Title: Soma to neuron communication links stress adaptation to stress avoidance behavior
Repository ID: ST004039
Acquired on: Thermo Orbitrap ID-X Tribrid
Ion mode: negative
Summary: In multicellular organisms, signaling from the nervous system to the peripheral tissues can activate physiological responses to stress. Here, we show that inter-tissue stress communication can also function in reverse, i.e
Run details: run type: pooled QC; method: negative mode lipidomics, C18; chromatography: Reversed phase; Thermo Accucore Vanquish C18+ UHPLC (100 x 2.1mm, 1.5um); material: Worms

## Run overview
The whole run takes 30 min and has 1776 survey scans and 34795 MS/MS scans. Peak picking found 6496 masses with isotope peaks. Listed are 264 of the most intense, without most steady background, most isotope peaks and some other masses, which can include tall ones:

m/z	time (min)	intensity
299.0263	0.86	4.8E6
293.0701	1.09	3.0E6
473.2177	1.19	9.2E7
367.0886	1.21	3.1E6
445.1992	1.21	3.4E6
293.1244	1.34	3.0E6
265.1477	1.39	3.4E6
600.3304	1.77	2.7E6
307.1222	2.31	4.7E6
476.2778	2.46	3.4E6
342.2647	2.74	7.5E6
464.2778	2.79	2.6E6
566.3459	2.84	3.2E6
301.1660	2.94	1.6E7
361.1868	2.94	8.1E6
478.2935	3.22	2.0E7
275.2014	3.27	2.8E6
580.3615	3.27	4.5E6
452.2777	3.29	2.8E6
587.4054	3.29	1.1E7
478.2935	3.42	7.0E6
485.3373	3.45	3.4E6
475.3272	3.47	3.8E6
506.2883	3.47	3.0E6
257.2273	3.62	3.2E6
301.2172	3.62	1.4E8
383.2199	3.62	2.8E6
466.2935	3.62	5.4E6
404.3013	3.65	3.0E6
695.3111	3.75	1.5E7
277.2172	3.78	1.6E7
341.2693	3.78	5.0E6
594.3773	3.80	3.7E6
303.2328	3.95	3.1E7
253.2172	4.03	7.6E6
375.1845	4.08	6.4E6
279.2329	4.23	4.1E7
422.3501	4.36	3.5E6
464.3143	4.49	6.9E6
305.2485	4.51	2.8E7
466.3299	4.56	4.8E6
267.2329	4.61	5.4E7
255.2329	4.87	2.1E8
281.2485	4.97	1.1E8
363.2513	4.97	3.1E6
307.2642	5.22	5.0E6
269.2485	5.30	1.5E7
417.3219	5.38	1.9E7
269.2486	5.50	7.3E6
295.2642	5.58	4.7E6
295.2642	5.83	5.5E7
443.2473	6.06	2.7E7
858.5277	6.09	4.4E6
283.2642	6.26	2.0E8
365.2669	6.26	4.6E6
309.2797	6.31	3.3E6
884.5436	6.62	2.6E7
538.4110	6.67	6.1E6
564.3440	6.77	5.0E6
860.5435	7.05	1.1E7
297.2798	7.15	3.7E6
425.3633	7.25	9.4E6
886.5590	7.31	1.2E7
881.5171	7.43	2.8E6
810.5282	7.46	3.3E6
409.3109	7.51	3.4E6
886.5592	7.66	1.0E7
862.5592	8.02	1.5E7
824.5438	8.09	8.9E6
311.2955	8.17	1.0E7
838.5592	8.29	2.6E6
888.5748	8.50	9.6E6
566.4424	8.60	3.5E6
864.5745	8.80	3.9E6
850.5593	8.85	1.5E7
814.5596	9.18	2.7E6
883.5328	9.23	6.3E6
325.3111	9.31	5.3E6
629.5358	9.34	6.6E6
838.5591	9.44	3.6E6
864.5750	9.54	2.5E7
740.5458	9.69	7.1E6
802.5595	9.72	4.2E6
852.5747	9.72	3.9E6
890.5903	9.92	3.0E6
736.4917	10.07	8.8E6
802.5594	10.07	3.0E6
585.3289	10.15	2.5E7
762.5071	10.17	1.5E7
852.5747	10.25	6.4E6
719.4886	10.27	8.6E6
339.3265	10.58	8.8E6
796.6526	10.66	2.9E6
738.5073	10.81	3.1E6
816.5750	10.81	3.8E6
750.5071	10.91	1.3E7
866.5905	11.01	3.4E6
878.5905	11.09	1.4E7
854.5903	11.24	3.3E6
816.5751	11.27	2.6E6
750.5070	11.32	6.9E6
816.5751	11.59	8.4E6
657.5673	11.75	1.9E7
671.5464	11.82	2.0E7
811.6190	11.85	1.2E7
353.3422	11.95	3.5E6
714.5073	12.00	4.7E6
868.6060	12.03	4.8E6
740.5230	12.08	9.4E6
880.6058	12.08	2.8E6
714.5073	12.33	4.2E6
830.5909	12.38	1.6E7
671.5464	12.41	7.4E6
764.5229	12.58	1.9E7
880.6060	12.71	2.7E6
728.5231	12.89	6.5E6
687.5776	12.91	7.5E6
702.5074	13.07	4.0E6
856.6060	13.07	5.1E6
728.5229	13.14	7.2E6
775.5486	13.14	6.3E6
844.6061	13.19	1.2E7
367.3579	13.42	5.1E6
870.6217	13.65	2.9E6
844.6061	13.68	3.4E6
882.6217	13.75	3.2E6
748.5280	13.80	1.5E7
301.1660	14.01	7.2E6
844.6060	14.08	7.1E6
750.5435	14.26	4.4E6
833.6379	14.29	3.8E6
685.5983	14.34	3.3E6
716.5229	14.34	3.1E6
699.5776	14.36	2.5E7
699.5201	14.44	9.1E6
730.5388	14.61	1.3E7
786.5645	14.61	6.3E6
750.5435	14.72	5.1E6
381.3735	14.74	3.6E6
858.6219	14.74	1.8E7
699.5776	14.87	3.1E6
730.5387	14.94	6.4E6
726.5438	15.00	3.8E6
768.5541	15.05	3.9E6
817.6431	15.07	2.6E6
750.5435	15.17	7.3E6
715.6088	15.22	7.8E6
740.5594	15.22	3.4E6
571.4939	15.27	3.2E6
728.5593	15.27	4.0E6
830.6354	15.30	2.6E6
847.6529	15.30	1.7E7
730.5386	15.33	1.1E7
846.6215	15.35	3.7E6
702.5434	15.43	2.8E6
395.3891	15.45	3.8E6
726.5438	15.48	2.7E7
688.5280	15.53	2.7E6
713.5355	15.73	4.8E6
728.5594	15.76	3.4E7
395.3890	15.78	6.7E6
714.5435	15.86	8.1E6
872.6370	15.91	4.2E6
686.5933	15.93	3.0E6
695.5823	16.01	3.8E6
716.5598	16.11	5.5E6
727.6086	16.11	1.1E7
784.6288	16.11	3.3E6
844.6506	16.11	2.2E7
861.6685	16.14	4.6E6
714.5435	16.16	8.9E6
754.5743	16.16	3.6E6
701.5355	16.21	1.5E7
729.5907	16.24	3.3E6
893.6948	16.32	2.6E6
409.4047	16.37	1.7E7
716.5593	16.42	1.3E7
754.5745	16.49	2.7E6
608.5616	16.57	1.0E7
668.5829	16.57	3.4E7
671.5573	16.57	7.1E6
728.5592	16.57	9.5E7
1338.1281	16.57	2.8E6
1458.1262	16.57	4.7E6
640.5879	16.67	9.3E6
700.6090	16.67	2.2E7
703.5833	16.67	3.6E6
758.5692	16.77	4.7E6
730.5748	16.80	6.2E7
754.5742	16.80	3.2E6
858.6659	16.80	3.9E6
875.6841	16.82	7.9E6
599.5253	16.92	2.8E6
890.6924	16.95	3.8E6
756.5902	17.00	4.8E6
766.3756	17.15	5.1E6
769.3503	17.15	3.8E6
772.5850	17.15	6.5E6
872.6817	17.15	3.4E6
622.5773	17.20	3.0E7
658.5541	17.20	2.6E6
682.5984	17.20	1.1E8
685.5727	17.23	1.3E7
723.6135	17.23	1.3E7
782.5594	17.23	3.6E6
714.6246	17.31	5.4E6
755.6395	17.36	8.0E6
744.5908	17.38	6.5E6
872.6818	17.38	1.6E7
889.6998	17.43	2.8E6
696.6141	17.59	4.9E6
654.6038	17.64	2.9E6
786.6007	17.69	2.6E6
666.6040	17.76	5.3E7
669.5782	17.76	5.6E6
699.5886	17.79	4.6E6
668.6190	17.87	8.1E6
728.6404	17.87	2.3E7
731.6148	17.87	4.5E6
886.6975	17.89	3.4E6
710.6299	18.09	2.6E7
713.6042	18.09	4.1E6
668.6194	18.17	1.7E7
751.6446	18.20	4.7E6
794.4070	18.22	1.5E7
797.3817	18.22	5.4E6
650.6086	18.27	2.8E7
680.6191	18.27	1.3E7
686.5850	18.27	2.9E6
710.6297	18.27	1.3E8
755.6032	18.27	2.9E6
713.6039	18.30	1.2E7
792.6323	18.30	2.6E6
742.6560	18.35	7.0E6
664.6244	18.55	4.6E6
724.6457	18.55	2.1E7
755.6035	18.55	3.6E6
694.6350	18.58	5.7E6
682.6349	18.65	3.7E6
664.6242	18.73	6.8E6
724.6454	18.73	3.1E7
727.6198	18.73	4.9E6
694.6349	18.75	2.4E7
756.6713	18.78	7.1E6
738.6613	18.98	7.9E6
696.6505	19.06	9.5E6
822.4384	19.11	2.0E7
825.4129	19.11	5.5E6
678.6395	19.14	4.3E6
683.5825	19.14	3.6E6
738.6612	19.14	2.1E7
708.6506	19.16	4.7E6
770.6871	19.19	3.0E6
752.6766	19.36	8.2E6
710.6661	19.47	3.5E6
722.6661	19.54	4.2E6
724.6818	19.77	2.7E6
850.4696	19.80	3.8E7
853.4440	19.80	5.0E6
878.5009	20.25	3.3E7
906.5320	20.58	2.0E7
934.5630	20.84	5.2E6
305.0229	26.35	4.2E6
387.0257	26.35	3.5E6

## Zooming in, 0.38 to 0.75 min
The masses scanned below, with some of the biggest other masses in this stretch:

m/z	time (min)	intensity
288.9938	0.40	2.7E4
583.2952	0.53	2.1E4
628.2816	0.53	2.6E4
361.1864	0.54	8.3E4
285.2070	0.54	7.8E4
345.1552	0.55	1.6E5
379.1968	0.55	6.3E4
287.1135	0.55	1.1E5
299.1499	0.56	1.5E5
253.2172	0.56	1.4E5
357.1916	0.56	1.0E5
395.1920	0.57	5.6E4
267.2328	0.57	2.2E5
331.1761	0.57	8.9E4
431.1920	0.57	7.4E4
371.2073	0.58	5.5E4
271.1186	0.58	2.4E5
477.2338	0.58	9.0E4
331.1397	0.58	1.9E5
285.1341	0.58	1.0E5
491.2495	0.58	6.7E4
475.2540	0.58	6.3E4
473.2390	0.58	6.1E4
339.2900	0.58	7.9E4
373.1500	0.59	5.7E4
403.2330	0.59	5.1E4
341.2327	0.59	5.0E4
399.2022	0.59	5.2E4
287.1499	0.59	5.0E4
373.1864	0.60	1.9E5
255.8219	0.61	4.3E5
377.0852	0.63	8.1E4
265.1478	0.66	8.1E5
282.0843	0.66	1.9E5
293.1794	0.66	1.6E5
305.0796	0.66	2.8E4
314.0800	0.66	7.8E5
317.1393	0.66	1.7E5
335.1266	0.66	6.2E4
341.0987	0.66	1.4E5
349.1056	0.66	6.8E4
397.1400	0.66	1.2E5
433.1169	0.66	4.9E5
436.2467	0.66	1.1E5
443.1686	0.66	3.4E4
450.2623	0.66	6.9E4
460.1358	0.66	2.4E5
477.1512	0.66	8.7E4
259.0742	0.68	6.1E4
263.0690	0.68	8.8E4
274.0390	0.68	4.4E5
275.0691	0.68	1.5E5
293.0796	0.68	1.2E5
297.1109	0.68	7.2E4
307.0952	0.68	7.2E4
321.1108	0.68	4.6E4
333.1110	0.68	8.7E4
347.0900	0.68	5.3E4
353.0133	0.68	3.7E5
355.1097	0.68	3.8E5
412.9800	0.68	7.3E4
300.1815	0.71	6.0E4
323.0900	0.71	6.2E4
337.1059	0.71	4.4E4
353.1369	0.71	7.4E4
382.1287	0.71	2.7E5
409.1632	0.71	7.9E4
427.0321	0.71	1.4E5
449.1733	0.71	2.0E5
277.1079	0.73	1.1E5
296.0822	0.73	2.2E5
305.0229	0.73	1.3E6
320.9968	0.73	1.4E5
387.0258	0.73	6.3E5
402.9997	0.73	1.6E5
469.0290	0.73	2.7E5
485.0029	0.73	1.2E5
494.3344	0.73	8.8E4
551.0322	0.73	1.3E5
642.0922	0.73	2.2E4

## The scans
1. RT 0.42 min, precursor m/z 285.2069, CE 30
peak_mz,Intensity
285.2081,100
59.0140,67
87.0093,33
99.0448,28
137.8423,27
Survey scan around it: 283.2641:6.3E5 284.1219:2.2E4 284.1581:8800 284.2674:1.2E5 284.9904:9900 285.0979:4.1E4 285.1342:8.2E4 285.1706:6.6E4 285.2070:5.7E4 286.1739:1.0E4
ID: Ion formula C16H29O4-; adduct and structure open.
Peaks: m/z 59.0140 C2H3O2- | m/z 87.0093 C3H3O3- | m/z 99.0448 C5H7O2- | m/z 285.2081 C16H29O4- (precursor)

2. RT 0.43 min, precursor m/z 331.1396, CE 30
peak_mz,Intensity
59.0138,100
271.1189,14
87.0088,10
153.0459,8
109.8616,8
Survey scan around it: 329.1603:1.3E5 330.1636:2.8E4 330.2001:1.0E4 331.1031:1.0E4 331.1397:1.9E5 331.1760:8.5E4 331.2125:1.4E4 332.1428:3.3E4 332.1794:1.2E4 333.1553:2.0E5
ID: Ion formula C15H23O8-; adduct and structure open.
Peaks: m/z 59.0138 C2H3O2- | m/z 87.0088 C3H3O3- | m/z 271.1189 C13H19O6- loss of C2H4O2

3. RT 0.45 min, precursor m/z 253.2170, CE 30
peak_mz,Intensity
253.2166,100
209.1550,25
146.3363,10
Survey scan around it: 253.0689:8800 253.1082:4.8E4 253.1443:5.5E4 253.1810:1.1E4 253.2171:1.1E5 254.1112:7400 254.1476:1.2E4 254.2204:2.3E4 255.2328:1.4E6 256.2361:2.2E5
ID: Ion formula C16H29O2-; adduct and structure open. A better scan would help confirm this. The spectrum may be mixed.
Peaks: m/z 209.1550 C13H21O2- loss of C3H8 | m/z 253.2166 C16H29O2- (precursor)

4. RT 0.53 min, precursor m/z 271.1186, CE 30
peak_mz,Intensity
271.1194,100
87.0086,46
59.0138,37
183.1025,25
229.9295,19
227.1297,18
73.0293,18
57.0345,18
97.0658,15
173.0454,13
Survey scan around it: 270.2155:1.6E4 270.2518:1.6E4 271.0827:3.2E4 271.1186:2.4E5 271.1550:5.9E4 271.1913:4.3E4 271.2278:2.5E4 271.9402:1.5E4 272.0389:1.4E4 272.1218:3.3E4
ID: Ion formula C13H19O6-; adduct and structure open.
Peaks: m/z 57.0345 C3H5O- | m/z 59.0138 C2H3O2- | m/z 73.0293 C3H5O2- | m/z 87.0086 C3H3O3- | m/z 97.0658 C6H9O- | m/z 173.0454 C7H9O5- loss of C6H10O | m/z 183.1025 C10H15O3- loss of C3H4O3 | m/z 227.1297 C12H19O4- loss of CO2 | m/z 271.1194 C13H19O6- (precursor)

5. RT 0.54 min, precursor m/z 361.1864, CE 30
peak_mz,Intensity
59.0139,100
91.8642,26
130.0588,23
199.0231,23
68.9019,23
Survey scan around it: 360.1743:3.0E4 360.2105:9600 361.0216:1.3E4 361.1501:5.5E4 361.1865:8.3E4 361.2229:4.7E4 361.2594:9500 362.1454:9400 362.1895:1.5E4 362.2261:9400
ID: Ion formula C17H29O8-; adduct and structure open.
Peaks: m/z 59.0139 C2H3O2-

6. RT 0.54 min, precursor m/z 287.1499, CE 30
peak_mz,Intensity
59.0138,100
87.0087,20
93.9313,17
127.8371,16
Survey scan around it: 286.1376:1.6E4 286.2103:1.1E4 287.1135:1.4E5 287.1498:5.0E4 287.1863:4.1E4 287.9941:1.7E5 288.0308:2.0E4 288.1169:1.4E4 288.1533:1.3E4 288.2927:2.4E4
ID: C14H23O6-; most likely C14H24O6 as [M-H]-. No structure assigned. The spectrum may be mixed.
Peaks: m/z 59.0138 C2H3O2- | m/z 87.0087 C3H3O3-

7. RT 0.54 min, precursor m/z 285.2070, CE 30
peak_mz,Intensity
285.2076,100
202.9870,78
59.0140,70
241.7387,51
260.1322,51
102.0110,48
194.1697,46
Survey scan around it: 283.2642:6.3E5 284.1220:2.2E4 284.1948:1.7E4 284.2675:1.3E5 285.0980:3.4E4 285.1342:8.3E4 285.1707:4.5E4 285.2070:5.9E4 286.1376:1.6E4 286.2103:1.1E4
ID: Ion formula C16H29O4-; adduct and structure open. A better scan would help confirm this. The spectrum may be mixed.

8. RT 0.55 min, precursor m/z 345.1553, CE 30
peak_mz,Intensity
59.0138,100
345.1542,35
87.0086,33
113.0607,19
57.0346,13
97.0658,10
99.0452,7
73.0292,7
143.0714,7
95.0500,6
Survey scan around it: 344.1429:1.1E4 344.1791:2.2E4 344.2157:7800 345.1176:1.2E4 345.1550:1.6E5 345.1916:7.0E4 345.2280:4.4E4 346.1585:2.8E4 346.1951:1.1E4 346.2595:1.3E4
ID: Ion formula C16H25O8-; adduct and structure open.
Peaks: m/z 57.0346 C3H5O- | m/z 59.0138 C2H3O2- | m/z 73.0292 C3H5O2- | m/z 87.0086 C3H3O3- | m/z 95.0500 C6H7O- | m/z 97.0658 C6H9O- | m/z 99.0452 C5H7O2- | m/z 113.0607 C6H9O2- | m/z 143.0714 C7H11O3- | m/z 345.1542 C16H25O8- (precursor)

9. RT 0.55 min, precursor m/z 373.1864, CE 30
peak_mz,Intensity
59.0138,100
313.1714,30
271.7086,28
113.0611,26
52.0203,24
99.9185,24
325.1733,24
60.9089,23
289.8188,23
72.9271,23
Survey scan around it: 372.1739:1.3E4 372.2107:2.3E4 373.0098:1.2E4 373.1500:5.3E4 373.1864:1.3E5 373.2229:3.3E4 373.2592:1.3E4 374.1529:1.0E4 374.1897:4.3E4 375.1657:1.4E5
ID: Ion formula probably C18H29O8-. Some main peaks are unassigned, so the spectrum may be mixed.

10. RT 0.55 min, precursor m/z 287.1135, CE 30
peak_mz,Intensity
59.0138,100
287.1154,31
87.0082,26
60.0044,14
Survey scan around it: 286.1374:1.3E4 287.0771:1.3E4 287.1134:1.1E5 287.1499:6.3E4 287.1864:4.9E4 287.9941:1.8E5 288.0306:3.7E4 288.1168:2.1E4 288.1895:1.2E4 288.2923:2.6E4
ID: Ion formula probably C13H19O7-. The spectrum may be mixed.
Peaks: m/z 59.0138 C2H3O2- | m/z 87.0082 C3H3O3- | m/z 287.1154 C13H19O7- (precursor)

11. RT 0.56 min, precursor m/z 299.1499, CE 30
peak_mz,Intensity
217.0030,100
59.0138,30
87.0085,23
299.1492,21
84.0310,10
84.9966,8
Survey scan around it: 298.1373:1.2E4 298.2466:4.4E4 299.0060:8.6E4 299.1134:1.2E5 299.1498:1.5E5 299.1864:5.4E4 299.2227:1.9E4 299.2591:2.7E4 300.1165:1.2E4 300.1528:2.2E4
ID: Ion formula probably C15H23O6-. Another ion of the same compound would help confirm this. The spectrum may be mixed.

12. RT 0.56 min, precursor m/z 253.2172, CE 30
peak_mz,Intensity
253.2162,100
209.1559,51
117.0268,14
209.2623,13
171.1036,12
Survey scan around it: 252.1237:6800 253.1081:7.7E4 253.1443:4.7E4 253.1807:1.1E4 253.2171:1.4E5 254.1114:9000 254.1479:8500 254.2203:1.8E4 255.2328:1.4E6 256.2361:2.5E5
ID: C16H29O2-; most likely C16H30O2 as [M-H]-. No structure assigned. The spectrum may be mixed.

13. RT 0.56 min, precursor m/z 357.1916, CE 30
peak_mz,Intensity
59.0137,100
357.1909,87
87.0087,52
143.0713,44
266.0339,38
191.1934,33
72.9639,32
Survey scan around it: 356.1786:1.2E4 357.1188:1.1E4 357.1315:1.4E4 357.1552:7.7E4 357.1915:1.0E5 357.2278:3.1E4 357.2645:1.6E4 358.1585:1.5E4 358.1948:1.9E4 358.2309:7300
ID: Ion formula C18H29O7-; adduct and structure open.
Peaks: m/z 59.0137 C2H3O2- | m/z 87.0087 C3H3O3- | m/z 143.0713 C7H11O3- | m/z 357.1909 C18H29O7- (precursor)

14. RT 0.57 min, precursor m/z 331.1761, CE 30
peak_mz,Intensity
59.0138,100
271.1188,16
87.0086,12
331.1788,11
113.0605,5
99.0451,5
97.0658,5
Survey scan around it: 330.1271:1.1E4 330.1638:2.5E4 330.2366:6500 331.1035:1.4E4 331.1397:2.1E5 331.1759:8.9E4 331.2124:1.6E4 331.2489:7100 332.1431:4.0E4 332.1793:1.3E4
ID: Ion formula C16H27O7-; adduct and structure open.
Peaks: m/z 59.0138 C2H3O2- | m/z 87.0086 C3H3O3- | m/z 97.0658 C6H9O- | m/z 99.0451 C5H7O2- | m/z 113.0605 C6H9O2- | m/z 271.1188 C13H19O6- loss of C3H8O | m/z 331.1788 C16H27O7- (precursor)

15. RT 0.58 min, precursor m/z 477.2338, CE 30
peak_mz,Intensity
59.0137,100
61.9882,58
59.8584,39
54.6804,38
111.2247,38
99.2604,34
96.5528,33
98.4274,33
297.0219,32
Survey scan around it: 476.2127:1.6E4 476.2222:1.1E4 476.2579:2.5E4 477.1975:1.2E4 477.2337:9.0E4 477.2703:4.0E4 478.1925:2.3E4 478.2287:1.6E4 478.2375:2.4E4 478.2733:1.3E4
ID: Ion formula probably C22H37O11-. A better scan would help confirm this. Some main peaks are unassigned, so the spectrum may be mixed.

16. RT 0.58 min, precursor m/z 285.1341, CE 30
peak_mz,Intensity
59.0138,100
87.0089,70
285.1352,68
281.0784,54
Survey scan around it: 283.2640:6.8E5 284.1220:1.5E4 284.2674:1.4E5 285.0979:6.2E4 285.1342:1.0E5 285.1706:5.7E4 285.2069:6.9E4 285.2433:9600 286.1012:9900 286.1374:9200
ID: Ion formula probably C14H21O6-. The spectrum may be mixed.
Peaks: m/z 59.0138 C2H3O2- | m/z 87.0089 C3H3O3- | m/z 285.1352 C14H21O6- (precursor)
Candidates for C14H22O6 [M-H]-, with the chance of each: 2-(3,7-dimethylocta-2,6-dienoxy)-3-hydroxybutanedioic acid, CC(C)=CCCC(C)=CCOC(C(=O)O)C(O)C(=O)O, p=0.26 | other, p=0.74

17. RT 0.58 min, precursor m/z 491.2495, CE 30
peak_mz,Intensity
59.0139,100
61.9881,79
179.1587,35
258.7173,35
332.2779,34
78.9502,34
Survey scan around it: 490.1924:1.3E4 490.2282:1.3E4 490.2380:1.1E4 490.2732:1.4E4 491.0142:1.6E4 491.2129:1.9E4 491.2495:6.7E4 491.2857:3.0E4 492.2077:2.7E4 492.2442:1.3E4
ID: Ion formula probably C23H39O11-. Another ion of the same compound would help confirm this. Some main peaks are unassigned, so the spectrum may be mixed. The spectrum may be mixed.

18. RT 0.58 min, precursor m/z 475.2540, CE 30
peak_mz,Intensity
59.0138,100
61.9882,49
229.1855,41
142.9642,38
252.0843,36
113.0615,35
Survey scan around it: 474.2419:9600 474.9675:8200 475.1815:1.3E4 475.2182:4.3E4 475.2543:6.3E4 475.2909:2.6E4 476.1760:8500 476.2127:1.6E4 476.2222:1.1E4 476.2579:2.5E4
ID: Ion formula probably C23H39O10-. Another ion of the same compound would help confirm this. The spectrum may be mixed.
Peaks: m/z 59.0138 C2H3O2- | m/z 113.0615 C6H9O2-

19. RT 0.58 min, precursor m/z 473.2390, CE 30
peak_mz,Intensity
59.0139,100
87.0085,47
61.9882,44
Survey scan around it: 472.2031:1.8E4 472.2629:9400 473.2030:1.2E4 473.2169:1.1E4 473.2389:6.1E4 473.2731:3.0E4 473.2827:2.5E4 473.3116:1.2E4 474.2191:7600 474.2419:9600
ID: Ion formula probably C23H37O10-. Another ion of the same compound would help confirm this. The spectrum may be mixed.
Peaks: m/z 59.0139 C2H3O2- | m/z 87.0085 C3H3O3-

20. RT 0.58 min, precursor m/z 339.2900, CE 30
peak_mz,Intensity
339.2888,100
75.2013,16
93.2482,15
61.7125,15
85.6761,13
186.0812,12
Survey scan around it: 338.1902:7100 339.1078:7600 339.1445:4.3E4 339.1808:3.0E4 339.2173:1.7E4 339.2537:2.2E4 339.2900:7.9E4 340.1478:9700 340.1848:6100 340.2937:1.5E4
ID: Ion formula probably C21H39O3-. A better scan would help confirm this. The spectrum may be mixed.

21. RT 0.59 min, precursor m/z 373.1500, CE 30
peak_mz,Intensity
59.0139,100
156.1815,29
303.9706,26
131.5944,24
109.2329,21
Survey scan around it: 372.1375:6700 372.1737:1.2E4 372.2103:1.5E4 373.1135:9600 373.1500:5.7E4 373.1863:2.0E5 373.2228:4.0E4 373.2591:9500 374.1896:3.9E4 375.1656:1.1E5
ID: Ion formula probably C17H25O9-. Some main peaks are unassigned, so the spectrum may be mixed. The spectrum may be mixed.

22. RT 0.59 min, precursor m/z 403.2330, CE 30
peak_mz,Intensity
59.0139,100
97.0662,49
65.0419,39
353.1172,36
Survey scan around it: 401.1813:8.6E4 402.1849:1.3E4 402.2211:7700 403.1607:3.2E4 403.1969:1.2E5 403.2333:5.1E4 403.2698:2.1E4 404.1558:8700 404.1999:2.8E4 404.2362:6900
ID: Ion formula C20H35O8-; adduct and structure open.
Peaks: m/z 59.0139 C2H3O2- | m/z 97.0662 C6H9O-

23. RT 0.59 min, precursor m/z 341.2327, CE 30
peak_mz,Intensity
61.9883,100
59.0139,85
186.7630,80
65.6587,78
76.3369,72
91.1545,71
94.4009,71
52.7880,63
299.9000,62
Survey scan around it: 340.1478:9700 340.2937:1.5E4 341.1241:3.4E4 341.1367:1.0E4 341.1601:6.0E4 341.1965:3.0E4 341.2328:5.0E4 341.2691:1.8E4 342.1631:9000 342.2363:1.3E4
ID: Ion formula probably C19H33O5-. A better scan would help confirm this. Some main peaks are unassigned, so the spectrum may be mixed. The spectrum may be mixed.

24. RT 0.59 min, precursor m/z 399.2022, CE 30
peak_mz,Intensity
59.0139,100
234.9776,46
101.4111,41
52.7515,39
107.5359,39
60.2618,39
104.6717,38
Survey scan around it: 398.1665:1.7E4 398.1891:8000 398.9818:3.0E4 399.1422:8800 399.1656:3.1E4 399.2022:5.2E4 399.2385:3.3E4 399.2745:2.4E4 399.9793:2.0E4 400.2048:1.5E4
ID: Ion formula probably C20H31O8-. A better scan would help confirm this. Some main peaks are unassigned, so the spectrum may be mixed. The spectrum may be mixed.

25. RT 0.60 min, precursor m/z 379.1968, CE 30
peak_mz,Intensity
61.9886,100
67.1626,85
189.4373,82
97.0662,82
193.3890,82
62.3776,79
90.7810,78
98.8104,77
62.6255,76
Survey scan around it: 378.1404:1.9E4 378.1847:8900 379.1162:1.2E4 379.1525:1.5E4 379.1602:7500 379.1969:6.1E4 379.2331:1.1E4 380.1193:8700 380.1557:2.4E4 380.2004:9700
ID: Ion formula probably C17H31O9-. Another ion of the same compound would help confirm this. Some main peaks are unassigned, so the spectrum may be mixed.

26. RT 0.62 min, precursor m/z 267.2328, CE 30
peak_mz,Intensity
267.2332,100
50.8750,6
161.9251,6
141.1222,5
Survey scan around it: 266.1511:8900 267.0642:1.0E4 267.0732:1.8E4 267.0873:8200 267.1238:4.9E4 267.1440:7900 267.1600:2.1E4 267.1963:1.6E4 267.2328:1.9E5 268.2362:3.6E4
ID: Ion formula C17H31O2-; adduct and structure open. A better scan would help confirm this.

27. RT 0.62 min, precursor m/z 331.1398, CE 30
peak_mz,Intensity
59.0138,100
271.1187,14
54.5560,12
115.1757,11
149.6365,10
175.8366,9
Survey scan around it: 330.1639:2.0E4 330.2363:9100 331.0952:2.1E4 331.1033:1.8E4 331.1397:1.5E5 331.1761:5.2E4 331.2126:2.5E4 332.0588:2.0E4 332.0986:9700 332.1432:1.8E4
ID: Ion formula C15H23O8-; adduct and structure open.
Peaks: m/z 59.0138 C2H3O2- | m/z 271.1187 C13H19O6- loss of C2H4O2

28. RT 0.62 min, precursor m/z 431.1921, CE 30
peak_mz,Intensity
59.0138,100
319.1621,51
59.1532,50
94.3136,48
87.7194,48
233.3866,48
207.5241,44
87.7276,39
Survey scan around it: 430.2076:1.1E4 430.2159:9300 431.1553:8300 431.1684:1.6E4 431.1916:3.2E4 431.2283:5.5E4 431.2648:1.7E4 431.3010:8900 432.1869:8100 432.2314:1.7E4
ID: Ion formula probably C20H31O10-. A better scan would help confirm this. Some main peaks are unassigned, so the spectrum may be mixed. The spectrum may be mixed.

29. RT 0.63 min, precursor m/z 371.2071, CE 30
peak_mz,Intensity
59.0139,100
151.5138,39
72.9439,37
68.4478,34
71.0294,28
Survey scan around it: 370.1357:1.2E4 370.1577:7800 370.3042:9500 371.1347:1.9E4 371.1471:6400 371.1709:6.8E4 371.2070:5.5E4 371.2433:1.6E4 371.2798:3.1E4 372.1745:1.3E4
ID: Ion formula C19H31O7-; adduct and structure open. Some main peaks are unassigned, so the spectrum may be mixed. The spectrum may be mixed.

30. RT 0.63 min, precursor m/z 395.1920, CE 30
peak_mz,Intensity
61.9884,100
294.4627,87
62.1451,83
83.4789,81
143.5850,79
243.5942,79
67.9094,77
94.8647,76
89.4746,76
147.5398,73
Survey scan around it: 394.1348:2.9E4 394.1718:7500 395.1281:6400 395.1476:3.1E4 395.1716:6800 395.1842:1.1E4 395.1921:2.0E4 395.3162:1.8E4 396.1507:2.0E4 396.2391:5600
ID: Ion formula probably C17H31O10-. Another ion of the same compound would help confirm this. Some main peaks are unassigned, so the spectrum may be mixed. The spectrum may be mixed.

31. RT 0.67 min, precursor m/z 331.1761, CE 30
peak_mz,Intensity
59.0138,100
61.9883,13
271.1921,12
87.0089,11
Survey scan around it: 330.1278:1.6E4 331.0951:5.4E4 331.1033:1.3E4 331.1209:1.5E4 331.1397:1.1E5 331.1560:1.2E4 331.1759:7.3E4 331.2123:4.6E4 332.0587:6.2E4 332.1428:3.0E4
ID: Ion formula C16H27O7-; adduct and structure open.
Peaks: m/z 59.0138 C2H3O2- | m/z 87.0089 C3H3O3-

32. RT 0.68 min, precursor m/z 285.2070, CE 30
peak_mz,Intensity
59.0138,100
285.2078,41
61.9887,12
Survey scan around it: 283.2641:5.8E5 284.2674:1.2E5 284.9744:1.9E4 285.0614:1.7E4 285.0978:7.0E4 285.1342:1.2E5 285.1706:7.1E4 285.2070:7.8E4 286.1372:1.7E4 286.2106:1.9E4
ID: Ion formula C16H29O4-; adduct and structure open. A better scan would help confirm this. The spectrum may be mixed.
Peaks: m/z 59.0138 C2H3O2- | m/z 285.2078 C16H29O4- (precursor)

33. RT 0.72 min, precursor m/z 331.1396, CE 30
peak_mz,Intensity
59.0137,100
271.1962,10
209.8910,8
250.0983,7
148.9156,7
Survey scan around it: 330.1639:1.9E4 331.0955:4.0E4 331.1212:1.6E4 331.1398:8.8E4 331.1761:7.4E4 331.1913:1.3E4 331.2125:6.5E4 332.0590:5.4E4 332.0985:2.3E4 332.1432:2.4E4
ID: Ion formula probably C15H23O8-. The spectrum may be mixed.
Peaks: m/z 59.0137 C2H3O2-

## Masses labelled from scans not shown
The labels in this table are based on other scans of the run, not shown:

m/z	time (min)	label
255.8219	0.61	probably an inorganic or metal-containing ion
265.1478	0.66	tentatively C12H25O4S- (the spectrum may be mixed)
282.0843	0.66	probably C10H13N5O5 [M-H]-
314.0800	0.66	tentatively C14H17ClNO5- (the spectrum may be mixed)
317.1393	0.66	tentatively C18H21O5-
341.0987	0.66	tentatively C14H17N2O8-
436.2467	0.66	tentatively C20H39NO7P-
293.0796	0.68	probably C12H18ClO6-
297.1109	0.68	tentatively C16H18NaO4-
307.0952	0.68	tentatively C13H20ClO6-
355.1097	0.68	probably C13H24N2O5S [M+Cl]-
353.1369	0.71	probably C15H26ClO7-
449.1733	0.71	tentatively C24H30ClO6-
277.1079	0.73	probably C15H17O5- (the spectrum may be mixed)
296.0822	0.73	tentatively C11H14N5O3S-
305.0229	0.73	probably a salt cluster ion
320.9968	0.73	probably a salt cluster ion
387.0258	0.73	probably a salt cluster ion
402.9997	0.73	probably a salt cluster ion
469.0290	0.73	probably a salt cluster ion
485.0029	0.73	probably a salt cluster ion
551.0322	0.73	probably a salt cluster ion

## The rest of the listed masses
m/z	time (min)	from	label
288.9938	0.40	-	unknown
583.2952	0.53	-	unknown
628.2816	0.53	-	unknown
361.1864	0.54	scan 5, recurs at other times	C17H29O8- (perhaps background, or a peak's tail)
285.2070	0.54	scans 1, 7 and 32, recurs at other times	C16H29O4- (perhaps background, or a peak's tail)
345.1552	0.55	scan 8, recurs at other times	C16H25O8- (perhaps background, or a peak's tail)
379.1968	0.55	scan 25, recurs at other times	tentatively C17H31O9- (the spectrum may be mixed) (perhaps background, or a peak's tail)
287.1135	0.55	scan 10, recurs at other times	tentatively C13H19O7- (the spectrum may be mixed) (perhaps background, or a peak's tail)
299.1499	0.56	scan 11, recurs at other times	tentatively C15H23O6- (the spectrum may be mixed) (perhaps background, or a peak's tail)
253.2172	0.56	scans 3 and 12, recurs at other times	probably C16H30O2 [M-H]- (the spectrum may be mixed) (perhaps background, or a peak's tail)
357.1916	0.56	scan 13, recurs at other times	C18H29O7- (perhaps background, or a peak's tail)
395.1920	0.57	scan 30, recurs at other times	tentatively C17H31O10- (the spectrum may be mixed) (perhaps background, or a peak's tail)
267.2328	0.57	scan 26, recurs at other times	probably C17H31O2- (perhaps background, or a peak's tail)
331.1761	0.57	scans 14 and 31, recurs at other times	C16H27O7- (perhaps background, or a peak's tail)
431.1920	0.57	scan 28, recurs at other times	tentatively C20H31O10- (the spectrum may be mixed) (perhaps background, or a peak's tail)
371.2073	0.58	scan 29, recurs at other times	probably C19H31O7- (the spectrum may be mixed) (perhaps background, or a peak's tail)
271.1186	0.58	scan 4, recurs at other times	C13H19O6- (perhaps background, or a peak's tail)
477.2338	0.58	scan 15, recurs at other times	tentatively C22H37O11- (the spectrum may be mixed) (perhaps background, or a peak's tail)
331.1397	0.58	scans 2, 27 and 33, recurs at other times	C15H23O8- (perhaps background, or a peak's tail)
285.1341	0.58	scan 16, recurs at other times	tentatively C14H21O6- (the spectrum may be mixed) (perhaps background, or a peak's tail)
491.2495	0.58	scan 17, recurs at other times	tentatively C23H39O11- (the spectrum may be mixed) (perhaps background, or a peak's tail)
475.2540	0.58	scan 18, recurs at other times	tentatively C23H39O10- (the spectrum may be mixed) (perhaps background, or a peak's tail)
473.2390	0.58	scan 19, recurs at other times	tentatively C23H37O10- (the spectrum may be mixed) (perhaps background, or a peak's tail)
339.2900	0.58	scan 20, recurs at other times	tentatively C21H39O3- (the spectrum may be mixed) (perhaps background, or a peak's tail)
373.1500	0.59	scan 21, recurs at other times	tentatively C17H25O9- (the spectrum may be mixed) (perhaps background, or a peak's tail)
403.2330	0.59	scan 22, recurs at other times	C20H35O8- (perhaps background, or a peak's tail)
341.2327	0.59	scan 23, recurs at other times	tentatively C19H33O5- (the spectrum may be mixed) (perhaps background, or a peak's tail)
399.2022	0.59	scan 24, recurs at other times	tentatively C20H31O8- (the spectrum may be mixed) (perhaps background, or a peak's tail)
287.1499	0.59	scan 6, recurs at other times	probably C14H24O6 [M-H]- (the spectrum may be mixed) (perhaps background, or a peak's tail)
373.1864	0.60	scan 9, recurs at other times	tentatively C18H29O8- (the spectrum may be mixed) (perhaps background, or a peak's tail)
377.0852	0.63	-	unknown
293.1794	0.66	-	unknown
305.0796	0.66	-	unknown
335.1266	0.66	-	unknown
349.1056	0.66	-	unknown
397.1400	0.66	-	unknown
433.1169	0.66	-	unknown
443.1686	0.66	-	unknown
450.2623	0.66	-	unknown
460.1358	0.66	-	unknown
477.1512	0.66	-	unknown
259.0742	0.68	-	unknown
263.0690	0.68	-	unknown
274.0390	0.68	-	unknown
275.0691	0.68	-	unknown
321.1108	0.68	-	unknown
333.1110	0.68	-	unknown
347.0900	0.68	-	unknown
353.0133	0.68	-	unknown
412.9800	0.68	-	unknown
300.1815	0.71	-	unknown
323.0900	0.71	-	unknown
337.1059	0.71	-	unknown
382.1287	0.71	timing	probably [M+NO3]- of the molecule that gives 355.1097 (C13H24N2O5S)
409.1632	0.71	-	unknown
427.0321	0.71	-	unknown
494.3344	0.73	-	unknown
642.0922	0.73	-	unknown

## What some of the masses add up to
- At 0.68 min, 2 masses probably come from one molecule, C13H24N2O5S: 355.1097 [M+Cl]- and 382.1287 [M+NO3]-.